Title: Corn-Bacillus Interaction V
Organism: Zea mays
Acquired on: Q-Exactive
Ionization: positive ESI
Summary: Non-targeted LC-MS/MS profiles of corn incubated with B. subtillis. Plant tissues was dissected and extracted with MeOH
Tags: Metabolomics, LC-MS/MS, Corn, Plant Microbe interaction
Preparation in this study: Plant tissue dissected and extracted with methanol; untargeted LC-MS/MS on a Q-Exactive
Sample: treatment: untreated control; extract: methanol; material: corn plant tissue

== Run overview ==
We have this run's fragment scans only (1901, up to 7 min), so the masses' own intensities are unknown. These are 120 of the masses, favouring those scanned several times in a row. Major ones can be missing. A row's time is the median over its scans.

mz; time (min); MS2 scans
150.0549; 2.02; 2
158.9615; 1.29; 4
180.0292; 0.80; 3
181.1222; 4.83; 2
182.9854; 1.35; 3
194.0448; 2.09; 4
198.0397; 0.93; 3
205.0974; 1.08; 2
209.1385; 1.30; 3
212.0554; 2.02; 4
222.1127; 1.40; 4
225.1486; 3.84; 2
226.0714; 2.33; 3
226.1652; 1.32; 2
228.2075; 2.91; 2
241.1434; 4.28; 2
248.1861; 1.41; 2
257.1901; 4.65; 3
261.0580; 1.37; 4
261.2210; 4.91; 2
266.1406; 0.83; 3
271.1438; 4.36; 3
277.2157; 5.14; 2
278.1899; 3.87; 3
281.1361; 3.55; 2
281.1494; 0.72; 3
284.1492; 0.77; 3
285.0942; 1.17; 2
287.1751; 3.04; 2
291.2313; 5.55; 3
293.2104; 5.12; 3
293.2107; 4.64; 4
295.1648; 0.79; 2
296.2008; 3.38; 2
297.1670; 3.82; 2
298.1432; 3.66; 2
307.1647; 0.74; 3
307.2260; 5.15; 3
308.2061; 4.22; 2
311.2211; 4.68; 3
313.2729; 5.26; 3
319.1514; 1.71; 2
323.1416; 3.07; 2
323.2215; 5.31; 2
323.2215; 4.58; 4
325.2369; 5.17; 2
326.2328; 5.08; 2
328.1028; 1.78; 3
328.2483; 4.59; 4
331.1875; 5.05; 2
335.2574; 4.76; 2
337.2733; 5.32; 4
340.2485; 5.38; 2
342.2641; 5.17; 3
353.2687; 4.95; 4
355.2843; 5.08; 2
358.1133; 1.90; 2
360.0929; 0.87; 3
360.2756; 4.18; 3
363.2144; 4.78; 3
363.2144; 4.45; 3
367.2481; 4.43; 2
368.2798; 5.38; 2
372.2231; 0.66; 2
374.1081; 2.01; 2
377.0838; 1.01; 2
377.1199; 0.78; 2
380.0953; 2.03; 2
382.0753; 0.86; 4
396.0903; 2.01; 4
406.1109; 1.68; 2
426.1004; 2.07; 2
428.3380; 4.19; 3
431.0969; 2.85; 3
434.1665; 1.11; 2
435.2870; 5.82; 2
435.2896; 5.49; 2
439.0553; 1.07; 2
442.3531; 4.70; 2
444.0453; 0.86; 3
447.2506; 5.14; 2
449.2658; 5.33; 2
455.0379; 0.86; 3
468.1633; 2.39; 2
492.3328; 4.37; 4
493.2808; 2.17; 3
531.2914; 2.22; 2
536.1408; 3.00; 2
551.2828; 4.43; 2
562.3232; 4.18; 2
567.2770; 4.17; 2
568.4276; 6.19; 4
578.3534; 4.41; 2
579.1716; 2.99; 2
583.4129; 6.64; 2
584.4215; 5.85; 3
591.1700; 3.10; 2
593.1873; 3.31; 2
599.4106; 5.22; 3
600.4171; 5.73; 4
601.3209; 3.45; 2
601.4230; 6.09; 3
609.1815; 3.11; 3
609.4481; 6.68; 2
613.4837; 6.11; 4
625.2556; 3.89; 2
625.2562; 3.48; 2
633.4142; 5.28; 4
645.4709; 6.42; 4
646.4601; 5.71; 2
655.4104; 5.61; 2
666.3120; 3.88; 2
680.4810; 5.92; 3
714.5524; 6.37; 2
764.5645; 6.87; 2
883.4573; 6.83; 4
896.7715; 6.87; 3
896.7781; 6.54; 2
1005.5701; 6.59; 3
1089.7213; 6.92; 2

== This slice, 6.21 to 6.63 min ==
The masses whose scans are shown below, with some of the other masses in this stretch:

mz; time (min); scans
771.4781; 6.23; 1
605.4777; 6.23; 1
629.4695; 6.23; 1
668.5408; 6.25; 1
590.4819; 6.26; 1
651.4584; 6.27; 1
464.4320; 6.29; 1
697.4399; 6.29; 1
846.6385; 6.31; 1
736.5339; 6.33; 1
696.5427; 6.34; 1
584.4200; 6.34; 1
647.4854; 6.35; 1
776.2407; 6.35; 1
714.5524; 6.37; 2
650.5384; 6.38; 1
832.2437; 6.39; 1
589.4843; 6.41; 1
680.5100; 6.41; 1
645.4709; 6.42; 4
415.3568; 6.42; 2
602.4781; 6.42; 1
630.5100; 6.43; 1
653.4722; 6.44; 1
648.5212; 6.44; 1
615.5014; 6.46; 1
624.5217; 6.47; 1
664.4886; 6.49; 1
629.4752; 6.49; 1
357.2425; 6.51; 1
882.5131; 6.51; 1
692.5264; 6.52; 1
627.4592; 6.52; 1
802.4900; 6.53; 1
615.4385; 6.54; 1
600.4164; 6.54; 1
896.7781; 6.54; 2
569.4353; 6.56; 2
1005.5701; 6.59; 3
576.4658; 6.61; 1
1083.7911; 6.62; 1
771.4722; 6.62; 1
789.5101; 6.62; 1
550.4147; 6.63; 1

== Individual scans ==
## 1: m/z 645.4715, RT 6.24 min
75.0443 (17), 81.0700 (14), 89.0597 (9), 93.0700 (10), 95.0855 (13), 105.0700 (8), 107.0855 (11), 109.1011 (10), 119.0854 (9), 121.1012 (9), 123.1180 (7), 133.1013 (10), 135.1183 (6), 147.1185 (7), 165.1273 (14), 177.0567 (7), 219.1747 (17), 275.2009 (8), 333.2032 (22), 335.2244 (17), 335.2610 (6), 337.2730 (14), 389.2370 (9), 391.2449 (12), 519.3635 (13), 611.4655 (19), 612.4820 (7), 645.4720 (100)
Ion C37H66NaO7+, likely [M+Na]+ of C37H66O7; structure open. This scan alone may not settle the call.
Fragment ions:
- 75.0443 = C3H7O2+
- 81.0700 = C6H9+
- 93.0700 = C7H9+
- 95.0855 = C7H11+
- 105.0700 = C8H9+
- 107.0855 = C8H11+
- 109.1011 = C8H13+
- 119.0854 = C9H11+
- 133.1013 = C10H13+
- 165.1273 = C11H17O+
- 219.1747 = C15H23O+
- 275.2009 = C18H27O2+
- 333.2032 = C18H30NaO4+
- 391.2449 = C21H36NaO5+
- 519.3635 = C29H52NaO6+ loss of C8H14O
- 645.4720 = C37H66NaO7+ (precursor)

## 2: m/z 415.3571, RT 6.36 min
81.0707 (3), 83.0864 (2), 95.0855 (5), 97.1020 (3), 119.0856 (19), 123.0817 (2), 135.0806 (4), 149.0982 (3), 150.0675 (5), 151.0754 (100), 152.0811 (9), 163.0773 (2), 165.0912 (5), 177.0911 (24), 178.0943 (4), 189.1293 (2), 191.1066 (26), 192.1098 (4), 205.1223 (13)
The ion is C28H47O2+. This scan alone may not settle the call.
Fragment ions:
- 95.0855 = C7H11+
- 119.0856 = C9H11+
- 135.0806 = C9H11O+
- 151.0754 = C9H11O2+
- 165.0912 = C10H13O2+
- 177.0911 = C11H13O2+
- 191.1066 = C12H15O2+
- 205.1223 = C13H17O2+
Chance of each structure for C28H46O2 [M+H]+:
- CC(C)=CCCC(C)CCCC(C)CCCC1(C)CCc2cc(O)c(C)c(C)c2O1 (15%)
- CC(=CCCC(C)CCCC1(C)CCc2c(C)c(O)cc(C)c2O1)CCCC(C)C (7%)
- CC(=CCC1=CC(=O)C(C)=C(C)C1=O)CCCC(C)CCCC(C)CCCC(C)C (6%)
- none of these (72%)

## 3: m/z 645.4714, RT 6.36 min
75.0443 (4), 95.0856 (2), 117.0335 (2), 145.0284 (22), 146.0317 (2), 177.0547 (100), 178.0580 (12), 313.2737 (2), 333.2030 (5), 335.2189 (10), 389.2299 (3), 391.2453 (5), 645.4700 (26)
Ion formula probably C39H65O7+. This scan alone may not settle the call.
Fragment ions:
- 145.0284 = C9H5O2+
- 177.0547 = C10H9O3+
- 645.4700 = C39H65O7+ (precursor)
Chance of each structure:
- COc1cc(C=CC(=O)OCCCCCCCCCCCCCCCCCCCCCCCCCC(=O)OCC(O)CO)ccc1O as [M+H-H2O]+ (20%)
- COc1cc(C=CC(=O)OCC2COC(=O)CCCCCCCCCCCCCCCCCCCCCCCCCO2)ccc1O as [M+H]+ (in silico) (8%)
- none of these (72%)

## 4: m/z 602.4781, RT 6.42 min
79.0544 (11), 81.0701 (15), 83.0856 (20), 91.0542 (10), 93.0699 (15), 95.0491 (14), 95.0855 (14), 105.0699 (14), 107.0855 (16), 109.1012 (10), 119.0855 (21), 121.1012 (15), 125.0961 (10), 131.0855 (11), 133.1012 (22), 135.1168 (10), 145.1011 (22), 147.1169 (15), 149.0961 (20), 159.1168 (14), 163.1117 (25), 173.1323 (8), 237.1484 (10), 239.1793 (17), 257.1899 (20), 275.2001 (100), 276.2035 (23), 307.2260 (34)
Ion formula probably C37H64NO5+.
Fragment ions:
- 79.0544 = C6H7+
- 81.0701 = C6H9+
- 83.0856 = C6H11+
- 91.0542 = C7H7+
- 93.0699 = C7H9+
- 95.0491 = C6H7O+
- 95.0855 = C7H11+
- 105.0699 = C8H9+
- 107.0855 = C8H11+
- 109.1012 = C8H13+
- 119.0855 = C9H11+
- 125.0961 = C8H13O+
- 131.0855 = C10H11+
- 133.1012 = C10H13+
- 135.1168 = C10H15+
- 145.1011 = C11H13+
- 147.1169 = C11H15+
- 149.0961 = C10H13O+
- 159.1168 = C12H15+
- 163.1117 = C11H15O+
- 173.1323 = C13H17+
- 237.1484 = C14H21O3+
- 239.1793 = C18H23+
- 257.1899 = C18H25O+
- 275.2001 = C18H27O2+
- 307.2260 = C19H31O3+

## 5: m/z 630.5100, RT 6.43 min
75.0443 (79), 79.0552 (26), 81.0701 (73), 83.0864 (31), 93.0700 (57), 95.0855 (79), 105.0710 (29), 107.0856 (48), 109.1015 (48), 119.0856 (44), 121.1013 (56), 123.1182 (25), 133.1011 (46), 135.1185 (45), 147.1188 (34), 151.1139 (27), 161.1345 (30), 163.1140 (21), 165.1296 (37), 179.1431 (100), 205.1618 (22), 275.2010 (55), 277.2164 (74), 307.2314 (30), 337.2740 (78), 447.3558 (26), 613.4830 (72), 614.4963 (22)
Ion formula probably C39H68NO5+. Another ion of the same compound would help confirm this.
Fragment ions:
- 75.0443 = C3H7O2+
- 79.0552 = C6H7+
- 81.0701 = C6H9+
- 83.0864 = C6H11+
- 93.0700 = C7H9+
- 95.0855 = C7H11+
- 107.0856 = C8H11+
- 109.1015 = C8H13+
- 119.0856 = C9H11+
- 133.1011 = C10H13+
- 179.1431 = C12H19O+
- 275.2010 = C18H27O2+
- 277.2164 = C18H29O2+
- 307.2314 = C22H29N+•
- 337.2740 = C21H37O3+
- 613.4830 = C39H65O5+ loss of NH3

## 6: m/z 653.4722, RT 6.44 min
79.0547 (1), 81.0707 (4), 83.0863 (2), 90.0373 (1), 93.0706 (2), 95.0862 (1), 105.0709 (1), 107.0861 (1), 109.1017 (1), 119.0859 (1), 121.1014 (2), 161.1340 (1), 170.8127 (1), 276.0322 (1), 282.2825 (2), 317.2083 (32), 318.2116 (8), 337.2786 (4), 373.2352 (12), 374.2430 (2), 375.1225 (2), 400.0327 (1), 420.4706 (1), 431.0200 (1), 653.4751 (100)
Ion C39H66NaO6+, likely [M+Na]+ of C39H66O6; structure open.
Fragment ions:
- 81.0707 = C6H9+
- 83.0863 = C6H11+
- 93.0706 = C7H9+
- 107.0861 = C8H11+
- 109.1017 = C8H13+
- 317.2083 = C18H30NaO3+
- 653.4751 = C39H66NaO6+ (precursor)

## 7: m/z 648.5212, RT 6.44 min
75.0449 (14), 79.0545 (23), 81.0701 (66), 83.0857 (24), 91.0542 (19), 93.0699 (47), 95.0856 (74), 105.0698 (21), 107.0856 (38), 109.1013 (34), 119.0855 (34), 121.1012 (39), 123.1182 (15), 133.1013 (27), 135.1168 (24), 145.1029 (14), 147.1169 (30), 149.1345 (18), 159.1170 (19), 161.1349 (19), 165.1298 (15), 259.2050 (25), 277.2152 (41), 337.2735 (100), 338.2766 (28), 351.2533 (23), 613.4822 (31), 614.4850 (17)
Elutes with scan 6, and the two masses fit one molecule, C39H66O6, as [M+Na]+ there and [M+NH4]+ here. That would make the ion C39H70NO6+.
Fragment ions:
- 75.0449 = C3H7O2+
- 79.0545 = C6H7+
- 81.0701 = C6H9+
- 83.0857 = C6H11+
- 91.0542 = C7H7+
- 93.0699 = C7H9+
- 95.0856 = C7H11+
- 105.0698 = C8H9+
- 107.0856 = C8H11+
- 109.1013 = C8H13+
- 119.0855 = C9H11+
- 133.1013 = C10H13+
- 135.1168 = C10H15+
- 147.1169 = C11H15+
- 159.1170 = C12H15+
- 259.2050 = C18H27O+
- 277.2152 = C18H29O2+
- 337.2735 = C21H37O3+
- 351.2533 = C21H35O4+
- 613.4822 = C39H65O5+ loss of H2O + NH3

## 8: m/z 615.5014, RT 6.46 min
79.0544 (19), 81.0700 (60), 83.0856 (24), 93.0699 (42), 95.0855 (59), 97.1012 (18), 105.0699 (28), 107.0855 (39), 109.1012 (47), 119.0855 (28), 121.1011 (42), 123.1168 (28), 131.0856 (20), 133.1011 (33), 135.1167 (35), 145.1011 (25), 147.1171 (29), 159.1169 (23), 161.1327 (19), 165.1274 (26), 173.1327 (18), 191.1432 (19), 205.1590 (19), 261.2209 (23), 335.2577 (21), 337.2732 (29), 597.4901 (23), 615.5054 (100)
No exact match. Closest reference: DG 36:6 ([M+H]+ 613.4827), shifted by +2.0157 (+H2). That gives C39H66O5 ([M+H]+). The formula is firmer than the structure.
Fragment ions:
- 79.0544 = C6H7+
- 81.0700 = C6H9+
- 83.0856 = C6H11+
- 93.0699 = C7H9+
- 95.0855 = C7H11+
- 97.1012 = C7H13+
- 105.0699 = C8H9+
- 107.0855 = C8H11+
- 109.1012 = C8H13+
- 119.0855 = C9H11+
- 123.1168 = C9H15+
- 131.0856 = C10H11+
- 133.1011 = C10H13+
- 135.1167 = C10H15+
- 145.1011 = C11H13+
- 147.1171 = C11H15+
- 159.1169 = C12H15+
- 161.1327 = C12H17+
- 173.1327 = C13H17+
- 261.2209 = C18H29O+
- 335.2577 = C21H35O3+
- 337.2732 = C21H37O3+
- 615.5054 = C39H67O5+ (precursor)

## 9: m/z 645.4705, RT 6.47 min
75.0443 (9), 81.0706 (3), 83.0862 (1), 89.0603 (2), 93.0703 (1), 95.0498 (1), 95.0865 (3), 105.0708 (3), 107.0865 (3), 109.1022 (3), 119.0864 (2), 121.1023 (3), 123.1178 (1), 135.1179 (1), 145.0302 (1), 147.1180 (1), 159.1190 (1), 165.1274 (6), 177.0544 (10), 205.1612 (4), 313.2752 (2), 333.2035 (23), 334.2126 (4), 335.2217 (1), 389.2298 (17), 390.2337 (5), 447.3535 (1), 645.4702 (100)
Ion formula probably C37H66NaO7+.
Fragment ions:
- 75.0443 = C3H7O2+
- 81.0706 = C6H9+
- 83.0862 = C6H11+
- 93.0703 = C7H9+
- 95.0498 = C6H7O+
- 95.0865 = C7H11+
- 105.0708 = C8H9+
- 107.0865 = C8H11+
- 109.1022 = C8H13+
- 119.0864 = C9H11+
- 123.1178 = C9H15+
- 165.1274 = C11H17O+
- 177.0544 = C10H9O3+
- 313.2752 = C19H37O3+
- 333.2035 = C18H30NaO4+
- 335.2217 = C20H31O4+
- 389.2298 = C21H34NaO5+
- 645.4702 = C37H66NaO7+ (precursor)
Chance of each structure for C37H66O7 [M+Na]+:
- Bullatacin, CCCCCCCCCCC(O)C1CCC(C2CCC(C(O)CCCCCCCCCCC(O)CC3=CC(C)OC3=O)O2)O1 (25%)
- Squamocin, CCCCCCC(O)CCCC(O)C1CCC(C2CCC(C(O)CCCCCCCCCCCCC3=CC(C)OC3=O)O2)O1 (7%)
- Squamostatin-D, CCCCCCCCCCC(O)C1CCC(C(O)CCC(O)C2CCC(CCCCCCCCCC3=CC(C)OC3=O)O2)O1 (6%)
- none of these (62%)

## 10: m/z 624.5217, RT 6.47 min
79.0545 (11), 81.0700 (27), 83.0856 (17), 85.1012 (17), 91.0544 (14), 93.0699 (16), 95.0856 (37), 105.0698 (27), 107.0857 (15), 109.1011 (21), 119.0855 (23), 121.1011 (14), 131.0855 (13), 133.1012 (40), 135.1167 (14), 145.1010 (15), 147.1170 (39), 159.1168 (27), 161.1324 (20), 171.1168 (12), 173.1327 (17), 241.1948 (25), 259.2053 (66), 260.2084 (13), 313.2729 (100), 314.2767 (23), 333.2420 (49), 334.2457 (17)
Ion formula probably C37H70NO6+.
Fragment ions:
- 79.0545 = C6H7+
- 81.0700 = C6H9+
- 83.0856 = C6H11+
- 85.1012 = C6H13+
- 91.0544 = C7H7+
- 93.0699 = C7H9+
- 95.0856 = C7H11+
- 105.0698 = C8H9+
- 107.0857 = C8H11+
- 109.1011 = C8H13+
- 119.0855 = C9H11+
- 131.0855 = C10H11+
- 133.1012 = C10H13+
- 135.1167 = C10H15+
- 145.1010 = C11H13+
- 147.1170 = C11H15+
- 159.1168 = C12H15+
- 161.1324 = C12H17+
- 171.1168 = C13H15+
- 173.1327 = C13H17+
- 241.1948 = C18H25+
- 259.2053 = C18H27O+
- 313.2729 = C19H37O3+
- 333.2420 = C21H33O3+

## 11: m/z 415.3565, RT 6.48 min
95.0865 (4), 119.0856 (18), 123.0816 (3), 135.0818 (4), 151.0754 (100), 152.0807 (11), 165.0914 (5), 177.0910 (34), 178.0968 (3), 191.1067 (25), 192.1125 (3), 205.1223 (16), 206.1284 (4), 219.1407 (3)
Ion formula probably C28H47O2+. Likely class: Prenol lipids.
Fragment ions:
- 119.0856 = C9H11+
- 151.0754 = C9H11O2+
- 165.0914 = C10H13O2+
- 177.0910 = C11H13O2+
- 191.1067 = C12H15O2+
- 205.1223 = C13H17O2+
Chance of each structure for C28H46O2 [M+H]+:
- CC(C)=CCCC(C)CCCC(C)CCCC1(C)CCc2cc(O)c(C)c(C)c2O1 (28%)
- CC(C)=CCCC(C)CCCC(C)CCCC1(C)CCc2c(C)c(O)cc(C)c2O1 (13%)
- none of these (59%)

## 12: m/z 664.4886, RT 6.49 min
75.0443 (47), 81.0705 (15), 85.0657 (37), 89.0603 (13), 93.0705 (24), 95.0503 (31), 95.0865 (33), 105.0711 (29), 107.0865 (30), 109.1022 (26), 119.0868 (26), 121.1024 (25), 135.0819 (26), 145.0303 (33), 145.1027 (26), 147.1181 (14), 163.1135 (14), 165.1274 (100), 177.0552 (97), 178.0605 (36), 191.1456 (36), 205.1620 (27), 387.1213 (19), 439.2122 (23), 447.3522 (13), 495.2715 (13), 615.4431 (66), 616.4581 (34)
Low-mass fragments fit 109.1022 C8H13+, 107.0865 C8H11+, 95.0865 C7H11+, 93.0705 C7H9+, 89.0603 C4H9O2+, 85.0657 C5H9O+, 81.0705 C6H9+, 75.0443 C3H7O2+. Formula: undetermined. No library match.

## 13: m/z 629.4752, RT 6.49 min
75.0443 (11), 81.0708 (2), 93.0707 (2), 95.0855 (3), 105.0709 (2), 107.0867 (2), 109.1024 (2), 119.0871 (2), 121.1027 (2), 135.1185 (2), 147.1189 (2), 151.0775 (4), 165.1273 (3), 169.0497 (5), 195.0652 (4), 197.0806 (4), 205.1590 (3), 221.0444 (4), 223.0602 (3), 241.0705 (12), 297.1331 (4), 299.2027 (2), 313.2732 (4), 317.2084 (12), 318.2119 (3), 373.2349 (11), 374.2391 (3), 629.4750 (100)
Ion C37H66NaO6+, likely [M+Na]+ of C37H66O6; structure open. This scan alone may not settle the call.
Fragment ions:
- 75.0443 = C3H7O2+
- 81.0708 = C6H9+
- 93.0707 = C7H9+
- 95.0855 = C7H11+
- 105.0709 = C8H9+
- 165.1273 = C11H17O+
- 169.0497 = C8H9O4+
- 195.0652 = C10H11O4+
- 197.0806 = C10H13O4+
- 205.1590 = C14H21O+
- 223.0602 = C11H11O5+
- 241.0705 = C11H13O6+
- 297.1331 = C15H21O6+
- 313.2732 = C19H37O3+
- 317.2084 = C18H30NaO3+
- 373.2349 = C21H34NaO4+
- 629.4750 = C37H66NaO6+ (precursor)

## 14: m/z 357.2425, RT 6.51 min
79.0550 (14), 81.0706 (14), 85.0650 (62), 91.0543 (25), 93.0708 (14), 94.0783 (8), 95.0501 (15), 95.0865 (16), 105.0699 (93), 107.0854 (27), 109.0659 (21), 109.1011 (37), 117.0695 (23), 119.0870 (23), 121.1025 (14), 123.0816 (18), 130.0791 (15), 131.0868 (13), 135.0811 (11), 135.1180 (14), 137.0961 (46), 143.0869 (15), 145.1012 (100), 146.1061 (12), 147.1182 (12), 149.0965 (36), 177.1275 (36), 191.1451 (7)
The ion is C23H33O3+.
Fragment ions:
- 79.0550 = C6H7+
- 81.0706 = C6H9+
- 85.0650 = C5H9O+
- 91.0543 = C7H7+
- 93.0708 = C7H9+
- 95.0501 = C6H7O+
- 95.0865 = C7H11+
- 105.0699 = C8H9+
- 107.0854 = C8H11+
- 109.1011 = C8H13+
- 117.0695 = C9H9+
- 135.0811 = C9H11O+
- 137.0961 = C9H13O+
- 145.1012 = C11H13+
- 149.0965 = C10H13O+
- 177.1275 = C12H17O+ loss of C11H16O2

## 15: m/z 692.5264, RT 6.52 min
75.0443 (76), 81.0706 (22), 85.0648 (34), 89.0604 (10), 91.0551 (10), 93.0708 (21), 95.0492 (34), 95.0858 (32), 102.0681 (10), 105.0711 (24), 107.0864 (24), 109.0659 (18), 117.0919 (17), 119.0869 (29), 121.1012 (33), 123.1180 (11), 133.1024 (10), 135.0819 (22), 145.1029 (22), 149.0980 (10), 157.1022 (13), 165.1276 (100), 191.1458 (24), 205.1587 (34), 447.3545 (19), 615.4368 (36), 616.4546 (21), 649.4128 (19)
Low-mass fragments fit 157.1022 C12H13+, 117.0919 C6H13O2+, 107.0864 C8H11+, 95.0858 C7H11+, 93.0708 C7H9+, 91.0551 C7H7+, 89.0604 C4H9O2+, 81.0706 C6H9+, 75.0443 C3H7O2+. Formula: undetermined. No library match.

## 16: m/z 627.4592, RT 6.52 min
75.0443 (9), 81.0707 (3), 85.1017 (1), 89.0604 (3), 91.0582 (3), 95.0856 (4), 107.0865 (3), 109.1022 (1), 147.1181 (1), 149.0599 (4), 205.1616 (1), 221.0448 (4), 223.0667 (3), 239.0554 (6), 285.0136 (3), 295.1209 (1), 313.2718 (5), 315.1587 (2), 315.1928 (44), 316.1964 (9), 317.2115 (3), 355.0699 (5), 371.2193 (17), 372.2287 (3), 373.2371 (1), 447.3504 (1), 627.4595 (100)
Ion C37H64NaO6+, likely [M+Na]+ of C37H64O6; structure open. Likely class: Glycerolipids.
Fragment ions:
- 75.0443 = C3H7O2+
- 81.0707 = C6H9+
- 95.0856 = C7H11+
- 107.0865 = C8H11+
- 149.0599 = C9H9O2+
- 221.0448 = C11H9O5+
- 239.0554 = C11H11O6+
- 313.2718 = C19H37O3+
- 315.1928 = C18H28NaO3+
- 317.2115 = C20H29O3+
- 371.2193 = C21H32NaO4+
- 627.4595 = C37H64NaO6+ (precursor)

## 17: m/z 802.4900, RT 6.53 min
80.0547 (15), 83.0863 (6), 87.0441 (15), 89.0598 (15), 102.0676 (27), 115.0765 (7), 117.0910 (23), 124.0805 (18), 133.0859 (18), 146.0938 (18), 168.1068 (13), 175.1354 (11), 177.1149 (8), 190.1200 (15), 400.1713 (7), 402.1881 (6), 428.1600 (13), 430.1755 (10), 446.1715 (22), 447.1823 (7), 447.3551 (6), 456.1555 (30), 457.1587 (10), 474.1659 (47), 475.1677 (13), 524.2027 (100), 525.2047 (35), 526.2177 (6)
Low-mass fragments fit 89.0598 C4H9O2+, 87.0441 C4H7O2+, 83.0863 C6H11+. Commonly read as 89.0598 (polyethylene glycol unit), though other structures fit. Formula: undetermined. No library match.

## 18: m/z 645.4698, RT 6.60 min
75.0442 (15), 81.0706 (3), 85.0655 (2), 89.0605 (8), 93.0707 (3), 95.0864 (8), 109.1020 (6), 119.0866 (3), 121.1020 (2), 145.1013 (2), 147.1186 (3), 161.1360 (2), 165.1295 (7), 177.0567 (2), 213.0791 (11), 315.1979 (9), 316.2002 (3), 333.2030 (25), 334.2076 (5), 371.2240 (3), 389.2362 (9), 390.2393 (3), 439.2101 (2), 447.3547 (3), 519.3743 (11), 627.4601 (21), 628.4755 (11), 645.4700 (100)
Ion formula probably C37H66NaO7+. Likely class: Fatty Acyls.
Fragment ions:
- 75.0442 = C3H7O2+
- 81.0706 = C6H9+
- 85.0655 = C5H9O+
- 93.0707 = C7H9+
- 95.0864 = C7H11+
- 109.1020 = C8H13+
- 145.1013 = C11H13+
- 333.2030 = C18H30NaO4+
- 627.4601 = C37H64NaO6+ loss of H2O
- 645.4700 = C37H66NaO7+ (precursor)
Chance of each structure for C37H66O7 [M+Na]+:
- Bullatacin, CCCCCCCCCCC(O)C1CCC(C2CCC(C(O)CCCCCCCCCCC(O)CC3=CC(C)OC3=O)O2)O1 (25%)
- Squamocin, CCCCCCC(O)CCCC(O)C1CCC(C2CCC(C(O)CCCCCCCCCCCCC3=CC(C)OC3=O)O2)O1 (9%)
- Bullatacinone, CCCCCCCCCCC(O)C1CCC(C2CCC(C(O)CCCCCCCCCCC3CC(CC(C)=O)C(=O)O3)O2)O1 (6%)
- Squamostatin-D, CCCCCCCCCCC(O)C1CCC(C(O)CCC(O)C2CCC(CCCCCCCCCC3=CC(C)OC3=O)O2)O1 (3%)
- none of these (57%)

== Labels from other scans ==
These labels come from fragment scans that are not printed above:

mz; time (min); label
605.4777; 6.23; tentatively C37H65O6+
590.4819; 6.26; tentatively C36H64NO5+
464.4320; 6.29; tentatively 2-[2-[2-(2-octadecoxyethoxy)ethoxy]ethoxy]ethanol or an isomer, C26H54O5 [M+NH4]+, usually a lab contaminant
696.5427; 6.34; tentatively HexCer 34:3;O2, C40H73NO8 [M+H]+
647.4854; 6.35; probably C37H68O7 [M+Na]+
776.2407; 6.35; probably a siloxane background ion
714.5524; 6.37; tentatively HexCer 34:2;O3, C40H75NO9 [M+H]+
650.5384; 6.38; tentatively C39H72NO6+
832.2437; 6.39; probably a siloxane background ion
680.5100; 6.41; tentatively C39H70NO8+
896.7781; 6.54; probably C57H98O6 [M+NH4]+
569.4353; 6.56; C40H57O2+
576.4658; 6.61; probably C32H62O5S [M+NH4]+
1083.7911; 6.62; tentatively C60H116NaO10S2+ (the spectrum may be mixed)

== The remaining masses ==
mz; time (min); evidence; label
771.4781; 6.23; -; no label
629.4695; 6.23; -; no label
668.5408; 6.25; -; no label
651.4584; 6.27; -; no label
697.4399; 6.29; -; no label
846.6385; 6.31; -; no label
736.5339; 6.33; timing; probably [M+Na]+ of the molecule that gives 714.5524 (tentatively HexCer 34:2;O3)
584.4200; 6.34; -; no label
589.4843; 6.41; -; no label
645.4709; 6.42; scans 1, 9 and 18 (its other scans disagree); probably C37H66O7 [M+Na]+
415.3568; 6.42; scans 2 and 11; probably C28H47O2+
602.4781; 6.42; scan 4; tentatively C37H64NO5+
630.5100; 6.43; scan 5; tentatively C39H68NO5+
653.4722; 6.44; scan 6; probably C39H66O6 [M+Na]+
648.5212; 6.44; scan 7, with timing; probably [M+NH4]+ of the molecule that gives 653.4722 (C39H66O6)
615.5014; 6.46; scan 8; probably C39H66O5 [M+H]+
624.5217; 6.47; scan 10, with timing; probably [M+NH4]+ of the molecule that gives 629.4752 (C37H66O6)
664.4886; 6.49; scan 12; no label
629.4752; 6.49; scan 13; probably C37H66O6 [M+Na]+
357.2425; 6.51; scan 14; C23H33O3+
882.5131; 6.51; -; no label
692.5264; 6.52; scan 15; no label
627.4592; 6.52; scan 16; probably C37H64O6 [M+Na]+
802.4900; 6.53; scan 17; no label
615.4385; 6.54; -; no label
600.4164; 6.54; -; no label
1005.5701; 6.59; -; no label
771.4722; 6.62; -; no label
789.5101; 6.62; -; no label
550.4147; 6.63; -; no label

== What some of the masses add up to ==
- At 6.37 min, 2 masses probably come from one molecule, tentatively HexCer 34:2;O3 (C40H75NO9): 714.5524 [M+H]+ and 736.5339 [M+Na]+.
- At 6.44 min, 2 masses probably come from one molecule, C39H66O6: 653.4722 [M+Na]+ and 648.5212 [M+NH4]+.
- At 6.49 min, 2 masses probably come from one molecule, C37H66O6: 629.4752 [M+Na]+ and 624.5217 [M+NH4]+.